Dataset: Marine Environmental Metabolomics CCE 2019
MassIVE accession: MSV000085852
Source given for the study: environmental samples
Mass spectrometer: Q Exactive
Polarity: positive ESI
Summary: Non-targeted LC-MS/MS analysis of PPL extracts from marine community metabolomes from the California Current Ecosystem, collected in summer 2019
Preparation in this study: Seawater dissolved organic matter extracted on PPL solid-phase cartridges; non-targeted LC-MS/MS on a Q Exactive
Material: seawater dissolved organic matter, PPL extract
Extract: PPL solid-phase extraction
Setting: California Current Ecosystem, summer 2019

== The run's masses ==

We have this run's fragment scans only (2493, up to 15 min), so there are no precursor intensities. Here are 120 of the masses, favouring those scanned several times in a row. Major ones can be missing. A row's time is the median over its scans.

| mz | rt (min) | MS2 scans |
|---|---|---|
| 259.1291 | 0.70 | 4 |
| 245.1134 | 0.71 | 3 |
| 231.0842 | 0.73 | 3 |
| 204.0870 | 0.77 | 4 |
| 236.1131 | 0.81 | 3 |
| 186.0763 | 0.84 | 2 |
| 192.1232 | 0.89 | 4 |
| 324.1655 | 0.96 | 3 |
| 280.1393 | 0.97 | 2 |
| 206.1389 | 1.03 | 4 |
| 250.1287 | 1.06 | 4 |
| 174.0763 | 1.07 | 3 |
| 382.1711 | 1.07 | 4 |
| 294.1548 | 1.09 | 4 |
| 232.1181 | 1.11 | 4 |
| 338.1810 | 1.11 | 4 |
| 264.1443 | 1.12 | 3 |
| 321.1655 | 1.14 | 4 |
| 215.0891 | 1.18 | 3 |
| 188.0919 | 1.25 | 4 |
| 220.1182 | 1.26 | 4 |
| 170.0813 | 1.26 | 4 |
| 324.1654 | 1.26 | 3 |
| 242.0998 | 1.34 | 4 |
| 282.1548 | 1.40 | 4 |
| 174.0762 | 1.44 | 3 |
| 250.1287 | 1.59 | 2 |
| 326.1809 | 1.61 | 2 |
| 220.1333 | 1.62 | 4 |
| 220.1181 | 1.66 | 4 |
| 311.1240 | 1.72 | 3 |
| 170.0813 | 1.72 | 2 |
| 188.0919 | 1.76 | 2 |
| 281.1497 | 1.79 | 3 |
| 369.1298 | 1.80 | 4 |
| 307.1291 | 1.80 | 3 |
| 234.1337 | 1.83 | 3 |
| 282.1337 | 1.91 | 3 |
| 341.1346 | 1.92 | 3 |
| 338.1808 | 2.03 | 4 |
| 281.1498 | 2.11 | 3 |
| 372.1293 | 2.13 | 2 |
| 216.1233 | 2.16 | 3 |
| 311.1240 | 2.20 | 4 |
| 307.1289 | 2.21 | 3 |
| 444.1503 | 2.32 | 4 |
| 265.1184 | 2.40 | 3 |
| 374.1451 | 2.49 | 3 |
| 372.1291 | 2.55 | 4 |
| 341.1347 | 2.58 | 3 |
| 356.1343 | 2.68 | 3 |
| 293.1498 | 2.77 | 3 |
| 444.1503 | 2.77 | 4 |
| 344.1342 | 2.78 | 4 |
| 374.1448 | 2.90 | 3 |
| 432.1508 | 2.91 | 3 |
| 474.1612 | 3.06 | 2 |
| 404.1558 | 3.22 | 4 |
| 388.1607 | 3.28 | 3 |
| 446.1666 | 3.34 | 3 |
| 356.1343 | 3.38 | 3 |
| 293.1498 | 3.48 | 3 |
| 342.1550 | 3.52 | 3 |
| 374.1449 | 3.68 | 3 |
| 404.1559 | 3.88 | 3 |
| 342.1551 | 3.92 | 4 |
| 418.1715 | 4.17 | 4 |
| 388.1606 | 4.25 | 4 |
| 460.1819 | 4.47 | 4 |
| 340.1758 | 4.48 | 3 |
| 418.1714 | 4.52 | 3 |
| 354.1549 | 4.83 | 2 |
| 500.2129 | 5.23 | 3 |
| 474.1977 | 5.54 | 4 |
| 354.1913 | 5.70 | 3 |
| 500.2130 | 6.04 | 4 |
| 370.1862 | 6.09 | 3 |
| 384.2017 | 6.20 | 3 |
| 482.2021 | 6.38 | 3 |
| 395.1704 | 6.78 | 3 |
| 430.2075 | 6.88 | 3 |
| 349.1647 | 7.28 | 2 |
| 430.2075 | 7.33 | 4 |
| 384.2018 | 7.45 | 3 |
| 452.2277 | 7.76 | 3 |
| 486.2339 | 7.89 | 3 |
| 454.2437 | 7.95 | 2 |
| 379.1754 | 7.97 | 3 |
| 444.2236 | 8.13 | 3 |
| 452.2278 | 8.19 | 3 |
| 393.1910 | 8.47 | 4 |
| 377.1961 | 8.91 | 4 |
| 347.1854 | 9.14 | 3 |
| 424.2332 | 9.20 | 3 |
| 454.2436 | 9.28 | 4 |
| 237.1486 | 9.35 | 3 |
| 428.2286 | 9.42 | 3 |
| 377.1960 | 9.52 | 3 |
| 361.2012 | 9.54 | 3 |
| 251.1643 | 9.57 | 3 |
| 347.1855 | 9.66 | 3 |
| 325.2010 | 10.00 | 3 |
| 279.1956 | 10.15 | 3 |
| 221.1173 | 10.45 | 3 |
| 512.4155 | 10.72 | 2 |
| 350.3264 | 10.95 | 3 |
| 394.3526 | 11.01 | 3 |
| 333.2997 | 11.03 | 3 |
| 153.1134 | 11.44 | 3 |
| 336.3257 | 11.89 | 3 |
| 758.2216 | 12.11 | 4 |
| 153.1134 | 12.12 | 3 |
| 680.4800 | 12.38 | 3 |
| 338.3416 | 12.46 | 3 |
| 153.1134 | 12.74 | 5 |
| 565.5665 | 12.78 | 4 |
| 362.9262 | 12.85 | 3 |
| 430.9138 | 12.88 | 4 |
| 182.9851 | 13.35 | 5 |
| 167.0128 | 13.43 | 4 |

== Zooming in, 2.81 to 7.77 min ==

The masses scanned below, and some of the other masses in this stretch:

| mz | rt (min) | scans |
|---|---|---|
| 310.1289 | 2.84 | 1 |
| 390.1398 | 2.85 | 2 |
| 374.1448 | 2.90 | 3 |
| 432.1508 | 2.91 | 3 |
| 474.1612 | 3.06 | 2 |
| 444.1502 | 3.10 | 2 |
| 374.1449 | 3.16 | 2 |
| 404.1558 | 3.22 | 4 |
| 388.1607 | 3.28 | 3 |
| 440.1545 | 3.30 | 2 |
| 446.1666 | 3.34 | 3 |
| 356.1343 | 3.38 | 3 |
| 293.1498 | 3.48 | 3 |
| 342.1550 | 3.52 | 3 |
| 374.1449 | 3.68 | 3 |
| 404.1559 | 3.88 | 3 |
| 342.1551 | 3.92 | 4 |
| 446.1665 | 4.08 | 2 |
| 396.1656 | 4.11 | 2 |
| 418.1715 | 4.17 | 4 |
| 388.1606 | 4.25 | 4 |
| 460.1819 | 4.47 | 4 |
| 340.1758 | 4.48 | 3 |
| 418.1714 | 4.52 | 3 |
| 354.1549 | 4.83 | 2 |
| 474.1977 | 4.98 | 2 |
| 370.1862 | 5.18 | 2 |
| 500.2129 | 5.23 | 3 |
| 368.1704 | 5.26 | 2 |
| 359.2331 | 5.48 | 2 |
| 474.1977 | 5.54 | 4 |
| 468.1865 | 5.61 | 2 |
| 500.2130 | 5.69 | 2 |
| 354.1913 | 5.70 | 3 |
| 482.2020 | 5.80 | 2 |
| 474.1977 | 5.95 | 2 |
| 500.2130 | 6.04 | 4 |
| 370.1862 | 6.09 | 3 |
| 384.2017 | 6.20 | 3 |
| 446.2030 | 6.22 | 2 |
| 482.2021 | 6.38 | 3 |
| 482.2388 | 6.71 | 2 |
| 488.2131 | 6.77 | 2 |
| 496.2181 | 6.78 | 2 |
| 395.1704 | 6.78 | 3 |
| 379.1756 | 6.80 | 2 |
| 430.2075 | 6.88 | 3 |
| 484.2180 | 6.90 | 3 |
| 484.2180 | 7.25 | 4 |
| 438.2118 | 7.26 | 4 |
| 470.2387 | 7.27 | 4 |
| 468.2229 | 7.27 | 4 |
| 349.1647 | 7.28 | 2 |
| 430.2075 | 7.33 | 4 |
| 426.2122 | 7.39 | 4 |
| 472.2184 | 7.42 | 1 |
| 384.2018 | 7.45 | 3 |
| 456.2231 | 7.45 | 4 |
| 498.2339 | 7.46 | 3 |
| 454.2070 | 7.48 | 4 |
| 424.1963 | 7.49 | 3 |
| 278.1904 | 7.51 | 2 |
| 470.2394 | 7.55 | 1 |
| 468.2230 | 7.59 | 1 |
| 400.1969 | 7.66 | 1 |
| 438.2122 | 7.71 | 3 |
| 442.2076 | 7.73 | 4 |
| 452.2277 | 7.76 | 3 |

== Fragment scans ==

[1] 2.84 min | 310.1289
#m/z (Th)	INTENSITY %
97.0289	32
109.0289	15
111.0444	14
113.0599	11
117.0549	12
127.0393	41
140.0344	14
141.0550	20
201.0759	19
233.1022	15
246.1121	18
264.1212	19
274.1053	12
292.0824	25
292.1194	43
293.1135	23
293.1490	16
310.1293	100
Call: Ion formula C15H20NO6+; adduct and structure open. Confidence 1.00.
Peaks: 97.0289 C5H5O2+ | 109.0289 C6H5O2+ | 111.0444 C6H7O2+ | 113.0599 C6H9O2+ | 117.0549 C5H9O3+ | 127.0393 C6H7O3+ | 140.0344 C6H6NO3+ | 141.0550 C7H9O3+ | 201.0759 C9H13O5+ | 233.1022 C10H17O6+ (C5H3N lost) | 292.1194 C15H18NO5+ (H2O lost) | 310.1293 C15H20NO6+ (precursor)

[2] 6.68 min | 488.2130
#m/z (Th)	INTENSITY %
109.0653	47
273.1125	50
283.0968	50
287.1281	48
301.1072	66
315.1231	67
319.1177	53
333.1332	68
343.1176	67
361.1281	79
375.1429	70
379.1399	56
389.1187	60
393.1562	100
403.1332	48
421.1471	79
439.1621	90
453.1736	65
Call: Ion C22H34NO11+, likely [M+NH4]+ of C22H30O11; structure open. Confidence 0.93.
Peaks: 109.0653 C7H9O+ | 379.1399 C19H23O8+ | 393.1562 C20H25O8+ | 439.1621 C21H27O10+

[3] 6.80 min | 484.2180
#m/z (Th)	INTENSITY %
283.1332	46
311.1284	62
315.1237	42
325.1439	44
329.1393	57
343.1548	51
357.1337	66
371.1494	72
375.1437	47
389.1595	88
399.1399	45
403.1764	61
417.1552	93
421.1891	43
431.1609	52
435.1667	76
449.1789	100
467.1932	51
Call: Ion C23H34NO10+, likely [M+NH4]+ of C23H30O10; structure open. Confidence 0.93.
Peaks: 325.1439 C20H21O4+ | 343.1548 C20H23O5+ | 357.1337 C20H21O6+ | 371.1494 C21H23O6+ | 389.1595 C21H25O7+ | 403.1764 C22H27O7+ | 417.1552 C22H25O8+ | 421.1891 C22H29O8+ (CH5NO2 lost) | 435.1667 C22H27O9+ | 467.1932 C23H31O10+ (NH3 lost)

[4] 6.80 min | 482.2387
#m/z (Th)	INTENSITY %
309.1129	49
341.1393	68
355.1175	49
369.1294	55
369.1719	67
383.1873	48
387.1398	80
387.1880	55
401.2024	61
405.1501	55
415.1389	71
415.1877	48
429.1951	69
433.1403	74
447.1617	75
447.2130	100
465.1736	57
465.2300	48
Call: Ion formula C24H36NO9+; adduct and structure open. A better scan would help confirm this. Much of the strong signal is not assigned to this ion.

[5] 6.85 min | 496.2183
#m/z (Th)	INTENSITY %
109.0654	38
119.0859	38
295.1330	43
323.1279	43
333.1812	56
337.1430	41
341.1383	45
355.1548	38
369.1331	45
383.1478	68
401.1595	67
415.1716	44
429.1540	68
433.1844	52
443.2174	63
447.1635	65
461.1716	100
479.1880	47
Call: Ion formula C24H34NO10+; adduct and structure open.

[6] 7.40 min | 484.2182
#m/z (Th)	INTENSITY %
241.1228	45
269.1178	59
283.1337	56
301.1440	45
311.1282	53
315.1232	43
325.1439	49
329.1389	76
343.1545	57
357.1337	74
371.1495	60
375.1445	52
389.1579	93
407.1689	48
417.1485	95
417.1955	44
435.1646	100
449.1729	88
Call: Ion formula C23H34NO10+; adduct and structure open. Confidence 1.00.
Peaks: 241.1228 C16H17O2+ | 301.1440 C18H21O4+ | 325.1439 C20H21O4+ | 343.1545 C20H23O5+ | 357.1337 C20H21O6+ | 371.1495 C21H23O6+ | 375.1445 C20H23O7+

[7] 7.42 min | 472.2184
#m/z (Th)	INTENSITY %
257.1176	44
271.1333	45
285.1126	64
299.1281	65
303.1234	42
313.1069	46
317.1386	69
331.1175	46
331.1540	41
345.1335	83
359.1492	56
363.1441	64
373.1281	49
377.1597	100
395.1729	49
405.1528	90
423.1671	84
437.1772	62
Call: Ion C22H34NO10+, likely [M+NH4]+ of C22H30O10; structure open.

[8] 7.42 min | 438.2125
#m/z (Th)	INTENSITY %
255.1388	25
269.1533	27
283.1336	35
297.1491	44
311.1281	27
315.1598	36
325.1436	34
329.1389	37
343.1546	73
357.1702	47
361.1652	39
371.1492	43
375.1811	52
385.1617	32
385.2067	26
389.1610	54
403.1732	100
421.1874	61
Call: Ion C22H32NO8+, likely [M+NH4]+ of C22H28O8; structure open. Confidence 0.97.
Peaks: 255.1388 C17H19O2+ | 297.1491 C19H21O3+ | 311.1281 C19H19O4+ | 315.1598 C19H23O4+ | 325.1436 C20H21O4+ | 329.1389 C19H21O5+ | 343.1546 C20H23O5+ | 357.1702 C21H25O5+ | 361.1652 C20H25O6+ (C2H7NO2 lost) | 371.1492 C21H23O6+ | 375.1811 C21H27O6+ (CH5NO2 lost) | 389.1610 C21H25O7+ | 421.1874 C22H29O8+ (NH3 lost)

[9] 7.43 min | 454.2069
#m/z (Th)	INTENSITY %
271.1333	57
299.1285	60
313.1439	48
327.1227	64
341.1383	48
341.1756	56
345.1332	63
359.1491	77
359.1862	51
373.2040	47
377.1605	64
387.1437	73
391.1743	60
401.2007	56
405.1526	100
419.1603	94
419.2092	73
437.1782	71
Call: Ion C22H32NO9+, likely [M+NH4]+ of C22H28O9; structure open. Confidence 0.97.
Peaks: 271.1333 C17H19O3+ | 313.1439 C19H21O4+ | 327.1227 C19H19O5+ | 341.1756 C21H25O4+ | 359.1491 C20H23O6+ | 359.1862 C21H27O5+ (CH5NO4 lost) | 377.1605 C20H25O7+ (C2H7NO2 lost)

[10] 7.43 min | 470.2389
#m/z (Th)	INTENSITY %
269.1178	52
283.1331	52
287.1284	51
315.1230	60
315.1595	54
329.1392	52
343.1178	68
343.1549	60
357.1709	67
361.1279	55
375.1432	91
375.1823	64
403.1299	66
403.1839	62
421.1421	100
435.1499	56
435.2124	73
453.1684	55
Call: Ion formula C23H36NO9+; adduct and structure open.

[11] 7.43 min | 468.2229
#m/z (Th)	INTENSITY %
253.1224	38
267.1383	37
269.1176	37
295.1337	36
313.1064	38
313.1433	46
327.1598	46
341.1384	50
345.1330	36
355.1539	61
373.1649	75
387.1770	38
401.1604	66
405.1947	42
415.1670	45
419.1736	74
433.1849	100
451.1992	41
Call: Ion C23H34NO9+, likely [M+NH4]+ of C23H30O9; structure open.

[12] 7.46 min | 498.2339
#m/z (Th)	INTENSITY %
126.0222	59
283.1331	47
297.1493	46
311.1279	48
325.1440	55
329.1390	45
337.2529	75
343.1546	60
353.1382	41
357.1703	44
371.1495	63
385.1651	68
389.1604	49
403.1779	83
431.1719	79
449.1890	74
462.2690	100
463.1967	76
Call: Ion C24H36NO10+, likely [M+NH4]+ of C24H32O10; structure open. Confidence 0.95.
Peaks: 357.1703 C21H25O5+ | 371.1495 C21H23O6+ | 385.1651 C22H25O6+ | 389.1604 C21H25O7+ | 403.1779 C22H27O7+ | 431.1719 C23H27O8+ | 463.1967 C24H31O9+ (H2O + NH3 lost)

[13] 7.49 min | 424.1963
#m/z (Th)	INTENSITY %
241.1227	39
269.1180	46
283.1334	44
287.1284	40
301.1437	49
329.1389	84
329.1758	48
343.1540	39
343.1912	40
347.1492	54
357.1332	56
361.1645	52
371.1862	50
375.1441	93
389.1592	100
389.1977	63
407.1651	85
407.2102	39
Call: Ion C21H30NO8+, likely [M+NH4]+ of C21H26O8; structure open. Confidence 0.96.
Peaks: 241.1227 C16H17O2+ | 283.1334 C18H19O3+ | 287.1284 C17H19O4+ | 301.1437 C18H21O4+ | 329.1389 C19H21O5+ | 329.1758 C20H25O4+ (CH5NO4 lost) | 343.1540 C20H23O5+ | 347.1492 C19H23O6+ (C2H7NO2 lost) | 375.1441 C20H23O7+

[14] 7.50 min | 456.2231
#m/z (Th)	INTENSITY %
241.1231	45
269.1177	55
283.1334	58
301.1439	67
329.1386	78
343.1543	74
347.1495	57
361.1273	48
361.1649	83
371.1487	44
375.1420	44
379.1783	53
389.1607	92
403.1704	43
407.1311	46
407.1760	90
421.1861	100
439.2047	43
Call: Ion formula C22H34NO9+; adduct and structure open.

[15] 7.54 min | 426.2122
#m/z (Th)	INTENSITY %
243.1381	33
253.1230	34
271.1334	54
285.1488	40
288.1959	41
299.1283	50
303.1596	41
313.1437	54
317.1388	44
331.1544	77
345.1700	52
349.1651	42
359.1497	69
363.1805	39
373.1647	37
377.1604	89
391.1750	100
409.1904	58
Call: Ion formula C21H32NO8+; adduct and structure open. Confidence 1.00.
Peaks: 243.1381 C16H19O2+ | 285.1488 C18H21O3+ | 288.1959 C18H26NO2+ | 299.1283 C18H19O4+ | 303.1596 C18H23O4+ | 313.1437 C19H21O4+ | 317.1388 C18H21O5+ | 331.1544 C19H23O5+ | 345.1700 C20H25O5+ | 349.1651 C19H25O6+ (C2H7NO2 lost) | 359.1497 C20H23O6+ | 363.1805 C20H27O6+ (CH5NO2 lost) | 373.1647 C21H25O6+ (2 H2O + NH3 lost) | 377.1604 C20H25O7+

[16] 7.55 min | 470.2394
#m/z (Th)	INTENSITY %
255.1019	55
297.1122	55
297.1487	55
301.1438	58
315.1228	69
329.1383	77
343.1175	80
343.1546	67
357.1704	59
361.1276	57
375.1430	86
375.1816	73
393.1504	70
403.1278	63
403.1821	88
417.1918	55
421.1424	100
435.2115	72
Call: Ion C23H36NO9+, likely [M+NH4]+ of C23H32O9; structure open. Much of the strong signal is not assigned to this ion.

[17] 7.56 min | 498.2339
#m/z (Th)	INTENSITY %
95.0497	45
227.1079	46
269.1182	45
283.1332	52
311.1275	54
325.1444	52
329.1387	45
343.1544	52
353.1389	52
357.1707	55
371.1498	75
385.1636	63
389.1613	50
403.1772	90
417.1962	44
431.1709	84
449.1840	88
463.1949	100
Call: Ion C24H36NO10+, likely [M+NH4]+ of C24H32O10; structure open. Confidence 0.87.
Peaks: 95.0497 C6H7O+ | 227.1079 C15H15O2+ | 269.1182 C17H17O3+ | 353.1389 C21H21O5+ | 357.1707 C21H25O5+ | 371.1498 C21H23O6+ | 389.1613 C21H25O7+ | 403.1772 C22H27O7+ | 431.1709 C23H27O8+ | 449.1840 C23H29O9+

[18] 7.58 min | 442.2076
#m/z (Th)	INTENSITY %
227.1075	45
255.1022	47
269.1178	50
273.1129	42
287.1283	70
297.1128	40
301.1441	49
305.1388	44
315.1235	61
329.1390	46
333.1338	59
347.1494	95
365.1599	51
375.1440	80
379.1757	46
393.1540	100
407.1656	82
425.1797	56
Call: Ion C21H32NO9+, likely [M+NH4]+ of C21H28O9; structure open. Confidence 0.96.
Peaks: 227.1075 C15H15O2+ | 297.1128 C18H17O4+ | 301.1441 C18H21O4+ | 305.1388 C17H21O5+ | 315.1235 C18H19O5+ | 329.1390 C19H21O5+ | 333.1338 C18H21O6+ | 347.1494 C19H23O6+ | 365.1599 C19H25O7+ (C2H7NO2 lost) | 375.1440 C20H23O7+ | 379.1757 C20H27O7+ (CH5NO2 lost)

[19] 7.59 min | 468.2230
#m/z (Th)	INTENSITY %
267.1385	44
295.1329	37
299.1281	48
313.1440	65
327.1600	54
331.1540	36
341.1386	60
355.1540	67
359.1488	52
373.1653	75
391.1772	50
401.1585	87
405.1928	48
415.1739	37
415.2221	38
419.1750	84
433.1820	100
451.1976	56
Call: Ion formula C23H34NO9+; adduct and structure open. Confidence 1.00.
Peaks: 327.1600 C20H23O4+ | 341.1386 C20H21O5+ | 373.1653 C21H25O6+ | 391.1772 C21H27O7+ (C2H7NO2 lost) | 405.1928 C22H29O7+ (CH5NO2 lost) | 415.2221 C20H33NO8+• | 451.1976 C23H31O9+ (NH3 lost)

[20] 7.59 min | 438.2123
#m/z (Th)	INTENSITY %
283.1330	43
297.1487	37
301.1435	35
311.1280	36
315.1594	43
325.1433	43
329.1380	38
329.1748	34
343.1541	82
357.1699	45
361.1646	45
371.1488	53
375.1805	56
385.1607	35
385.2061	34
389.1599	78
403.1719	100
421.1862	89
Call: Ion C22H32NO8+, likely [M+NH4]+ of C22H28O8; structure open. Confidence 0.97. Likely class: Prenol lipids.
Peaks: 297.1487 C19H21O3+ | 301.1435 C18H21O4+ | 311.1280 C19H19O4+ | 315.1594 C19H23O4+ | 329.1748 C20H25O4+ | 343.1541 C20H23O5+ | 357.1699 C21H25O5+ | 361.1646 C20H25O6+ (C2H7NO2 lost) | 375.1805 C21H27O6+ (CH5NO2 lost) | 389.1599 C21H25O7+ | 421.1862 C22H29O8+ (NH3 lost)

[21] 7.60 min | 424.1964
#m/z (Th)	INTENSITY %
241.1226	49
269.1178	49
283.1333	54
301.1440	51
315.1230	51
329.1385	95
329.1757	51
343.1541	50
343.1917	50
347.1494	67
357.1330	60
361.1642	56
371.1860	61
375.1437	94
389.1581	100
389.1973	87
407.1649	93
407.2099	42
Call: Ion formula C21H30NO8+; adduct and structure open. Confidence 0.99.
Peaks: 241.1226 C16H17O2+ | 283.1333 C18H19O3+ | 301.1440 C18H21O4+ | 315.1230 C18H19O5+ | 329.1385 C19H21O5+ | 329.1757 C20H25O4+ (CH5NO4 lost) | 343.1541 C20H23O5+ | 347.1494 C19H23O6+ (C2H7NO2 lost)

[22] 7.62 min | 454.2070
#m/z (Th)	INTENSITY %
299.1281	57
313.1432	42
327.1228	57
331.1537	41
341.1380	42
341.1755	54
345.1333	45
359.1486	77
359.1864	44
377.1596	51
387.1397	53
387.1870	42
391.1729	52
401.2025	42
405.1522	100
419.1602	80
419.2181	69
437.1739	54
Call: Ion formula C22H32NO9+; adduct and structure open. A better scan would help confirm this.

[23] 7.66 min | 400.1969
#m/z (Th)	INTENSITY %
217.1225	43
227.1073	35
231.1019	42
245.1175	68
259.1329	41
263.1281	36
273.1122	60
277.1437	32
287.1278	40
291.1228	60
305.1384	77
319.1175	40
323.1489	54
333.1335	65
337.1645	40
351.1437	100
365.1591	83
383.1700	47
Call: Ion C19H30NO8+, likely [M+NH4]+ of C19H26O8; structure open. Confidence 0.99.
Peaks: 217.1225 C14H17O2+ | 259.1329 C16H19O3+ | 263.1281 C15H19O4+ | 273.1122 C16H17O4+ | 277.1437 C16H21O4+ | 287.1278 C17H19O4+ | 291.1228 C16H19O5+ | 305.1384 C17H21O5+ | 333.1335 C18H21O6+

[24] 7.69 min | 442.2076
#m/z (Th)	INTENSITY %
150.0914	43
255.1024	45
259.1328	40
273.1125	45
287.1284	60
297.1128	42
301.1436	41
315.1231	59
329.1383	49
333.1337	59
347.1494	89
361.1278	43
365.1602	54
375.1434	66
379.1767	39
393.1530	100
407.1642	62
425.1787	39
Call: Ion formula C21H32NO9+; adduct and structure open. Confidence 1.00.
Peaks: 150.0914 C9H12NO+ | 297.1128 C18H17O4+ | 301.1436 C18H21O4+ | 315.1231 C18H19O5+ | 333.1337 C18H21O6+ | 347.1494 C19H23O6+ | 365.1602 C19H25O7+ (C2H7NO2 lost) | 379.1767 C20H27O7+ (CH5NO2 lost)

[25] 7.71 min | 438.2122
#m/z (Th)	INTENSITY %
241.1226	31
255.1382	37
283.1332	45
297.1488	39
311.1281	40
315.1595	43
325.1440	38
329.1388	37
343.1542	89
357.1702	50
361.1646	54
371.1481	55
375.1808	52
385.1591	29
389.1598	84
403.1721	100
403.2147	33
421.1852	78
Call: Ion C22H32NO8+, likely [M+NH4]+ of C22H28O8; structure open. Confidence 0.98. Likely class: Prenol lipids.
Peaks: 241.1226 C16H17O2+ | 255.1382 C17H19O2+ | 297.1488 C19H21O3+ | 311.1281 C19H19O4+ | 315.1595 C19H23O4+ | 325.1440 C20H21O4+ | 329.1388 C19H21O5+ | 343.1542 C20H23O5+ | 357.1702 C21H25O5+ | 361.1646 C20H25O6+ (C2H7NO2 lost) | 375.1808 C21H27O6+ (CH5NO2 lost) | 389.1598 C21H25O7+

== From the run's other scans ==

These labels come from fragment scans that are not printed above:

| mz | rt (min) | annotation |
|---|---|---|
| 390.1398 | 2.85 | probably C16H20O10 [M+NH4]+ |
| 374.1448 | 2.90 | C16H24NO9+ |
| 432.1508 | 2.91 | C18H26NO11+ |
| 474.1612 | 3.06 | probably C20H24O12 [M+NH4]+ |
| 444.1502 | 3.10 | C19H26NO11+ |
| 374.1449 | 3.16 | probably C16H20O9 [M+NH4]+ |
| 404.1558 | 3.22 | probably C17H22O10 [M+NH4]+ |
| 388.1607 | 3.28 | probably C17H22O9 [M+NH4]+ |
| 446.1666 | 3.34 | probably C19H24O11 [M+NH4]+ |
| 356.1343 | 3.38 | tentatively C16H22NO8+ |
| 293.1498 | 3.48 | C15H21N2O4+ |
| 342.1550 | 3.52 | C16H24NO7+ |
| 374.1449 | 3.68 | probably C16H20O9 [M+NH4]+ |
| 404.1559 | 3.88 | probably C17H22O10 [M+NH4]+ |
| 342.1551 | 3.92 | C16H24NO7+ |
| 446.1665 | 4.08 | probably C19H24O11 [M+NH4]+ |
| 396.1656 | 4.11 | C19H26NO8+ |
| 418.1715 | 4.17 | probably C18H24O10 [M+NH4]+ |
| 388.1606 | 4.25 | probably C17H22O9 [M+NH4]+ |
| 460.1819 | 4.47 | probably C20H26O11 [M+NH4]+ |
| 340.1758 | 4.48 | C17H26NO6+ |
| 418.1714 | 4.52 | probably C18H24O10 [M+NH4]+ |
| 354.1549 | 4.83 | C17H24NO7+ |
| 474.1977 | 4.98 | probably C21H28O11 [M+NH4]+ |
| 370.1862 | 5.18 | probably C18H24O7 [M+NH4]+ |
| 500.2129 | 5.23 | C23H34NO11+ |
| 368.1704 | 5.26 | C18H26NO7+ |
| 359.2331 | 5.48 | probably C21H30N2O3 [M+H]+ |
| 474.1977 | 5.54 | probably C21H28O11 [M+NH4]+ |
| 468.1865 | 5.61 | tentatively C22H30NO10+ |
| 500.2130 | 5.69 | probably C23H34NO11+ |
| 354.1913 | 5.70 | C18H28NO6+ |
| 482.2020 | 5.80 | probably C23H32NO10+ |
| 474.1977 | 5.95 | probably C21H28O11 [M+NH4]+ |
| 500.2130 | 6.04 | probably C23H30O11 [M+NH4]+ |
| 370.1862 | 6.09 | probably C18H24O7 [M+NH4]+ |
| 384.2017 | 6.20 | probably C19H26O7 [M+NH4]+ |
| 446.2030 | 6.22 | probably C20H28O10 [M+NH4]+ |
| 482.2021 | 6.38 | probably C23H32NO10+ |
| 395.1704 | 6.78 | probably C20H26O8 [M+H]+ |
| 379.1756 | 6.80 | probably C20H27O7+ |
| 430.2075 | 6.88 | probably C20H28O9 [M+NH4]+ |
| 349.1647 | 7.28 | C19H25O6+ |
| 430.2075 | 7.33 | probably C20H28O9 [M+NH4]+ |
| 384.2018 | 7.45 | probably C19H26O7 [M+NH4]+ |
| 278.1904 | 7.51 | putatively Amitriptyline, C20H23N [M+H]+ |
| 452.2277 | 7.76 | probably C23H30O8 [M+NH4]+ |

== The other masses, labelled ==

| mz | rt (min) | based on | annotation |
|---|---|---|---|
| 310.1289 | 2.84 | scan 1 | C15H20NO6+ |
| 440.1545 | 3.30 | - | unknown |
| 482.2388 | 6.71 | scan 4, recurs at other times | probably C24H36NO9+ (the spectrum may be mixed) (perhaps background, or a peak's tail) |
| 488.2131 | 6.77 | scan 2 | probably C22H30O11 [M+NH4]+ |
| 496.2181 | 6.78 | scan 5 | probably C24H34NO10+ |
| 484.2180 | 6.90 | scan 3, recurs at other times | probably C23H30O10 [M+NH4]+ (perhaps background, or a peak's tail) |
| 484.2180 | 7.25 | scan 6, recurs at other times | C23H34NO10+ (perhaps background, or a peak's tail) |
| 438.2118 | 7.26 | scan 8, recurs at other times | probably C22H28O8 [M+NH4]+ (perhaps background, or a peak's tail) |
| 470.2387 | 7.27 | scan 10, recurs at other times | probably C23H36NO9+ (perhaps background, or a peak's tail) |
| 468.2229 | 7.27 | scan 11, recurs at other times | probably C23H30O9 [M+NH4]+ (perhaps background, or a peak's tail) |
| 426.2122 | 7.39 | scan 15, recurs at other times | C21H32NO8+ (perhaps background, or a peak's tail) |
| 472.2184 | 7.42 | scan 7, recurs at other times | probably C22H30O10 [M+NH4]+ (perhaps background, or a peak's tail) |
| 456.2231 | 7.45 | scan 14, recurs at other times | probably C22H34NO9+ (perhaps background, or a peak's tail) |
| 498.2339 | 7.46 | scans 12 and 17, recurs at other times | probably C24H32O10 [M+NH4]+ (perhaps background, or a peak's tail) |
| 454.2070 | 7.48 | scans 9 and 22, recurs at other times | probably C22H28O9 [M+NH4]+ (perhaps background, or a peak's tail) |
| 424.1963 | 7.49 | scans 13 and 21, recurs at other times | probably C21H26O8 [M+NH4]+ (perhaps background, or a peak's tail) |
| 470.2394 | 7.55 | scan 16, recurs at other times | probably C23H32O9 [M+NH4]+ (the spectrum may be mixed) (perhaps background, or a peak's tail) |
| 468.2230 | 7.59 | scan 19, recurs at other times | C23H34NO9+ (perhaps background, or a peak's tail) |
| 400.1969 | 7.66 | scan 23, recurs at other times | probably C19H26O8 [M+NH4]+ (perhaps background, or a peak's tail) |
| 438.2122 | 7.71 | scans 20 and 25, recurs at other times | probably C22H28O8 [M+NH4]+ (perhaps background, or a peak's tail) |
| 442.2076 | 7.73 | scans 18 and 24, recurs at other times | probably C21H28O9 [M+NH4]+ (perhaps background, or a peak's tail) |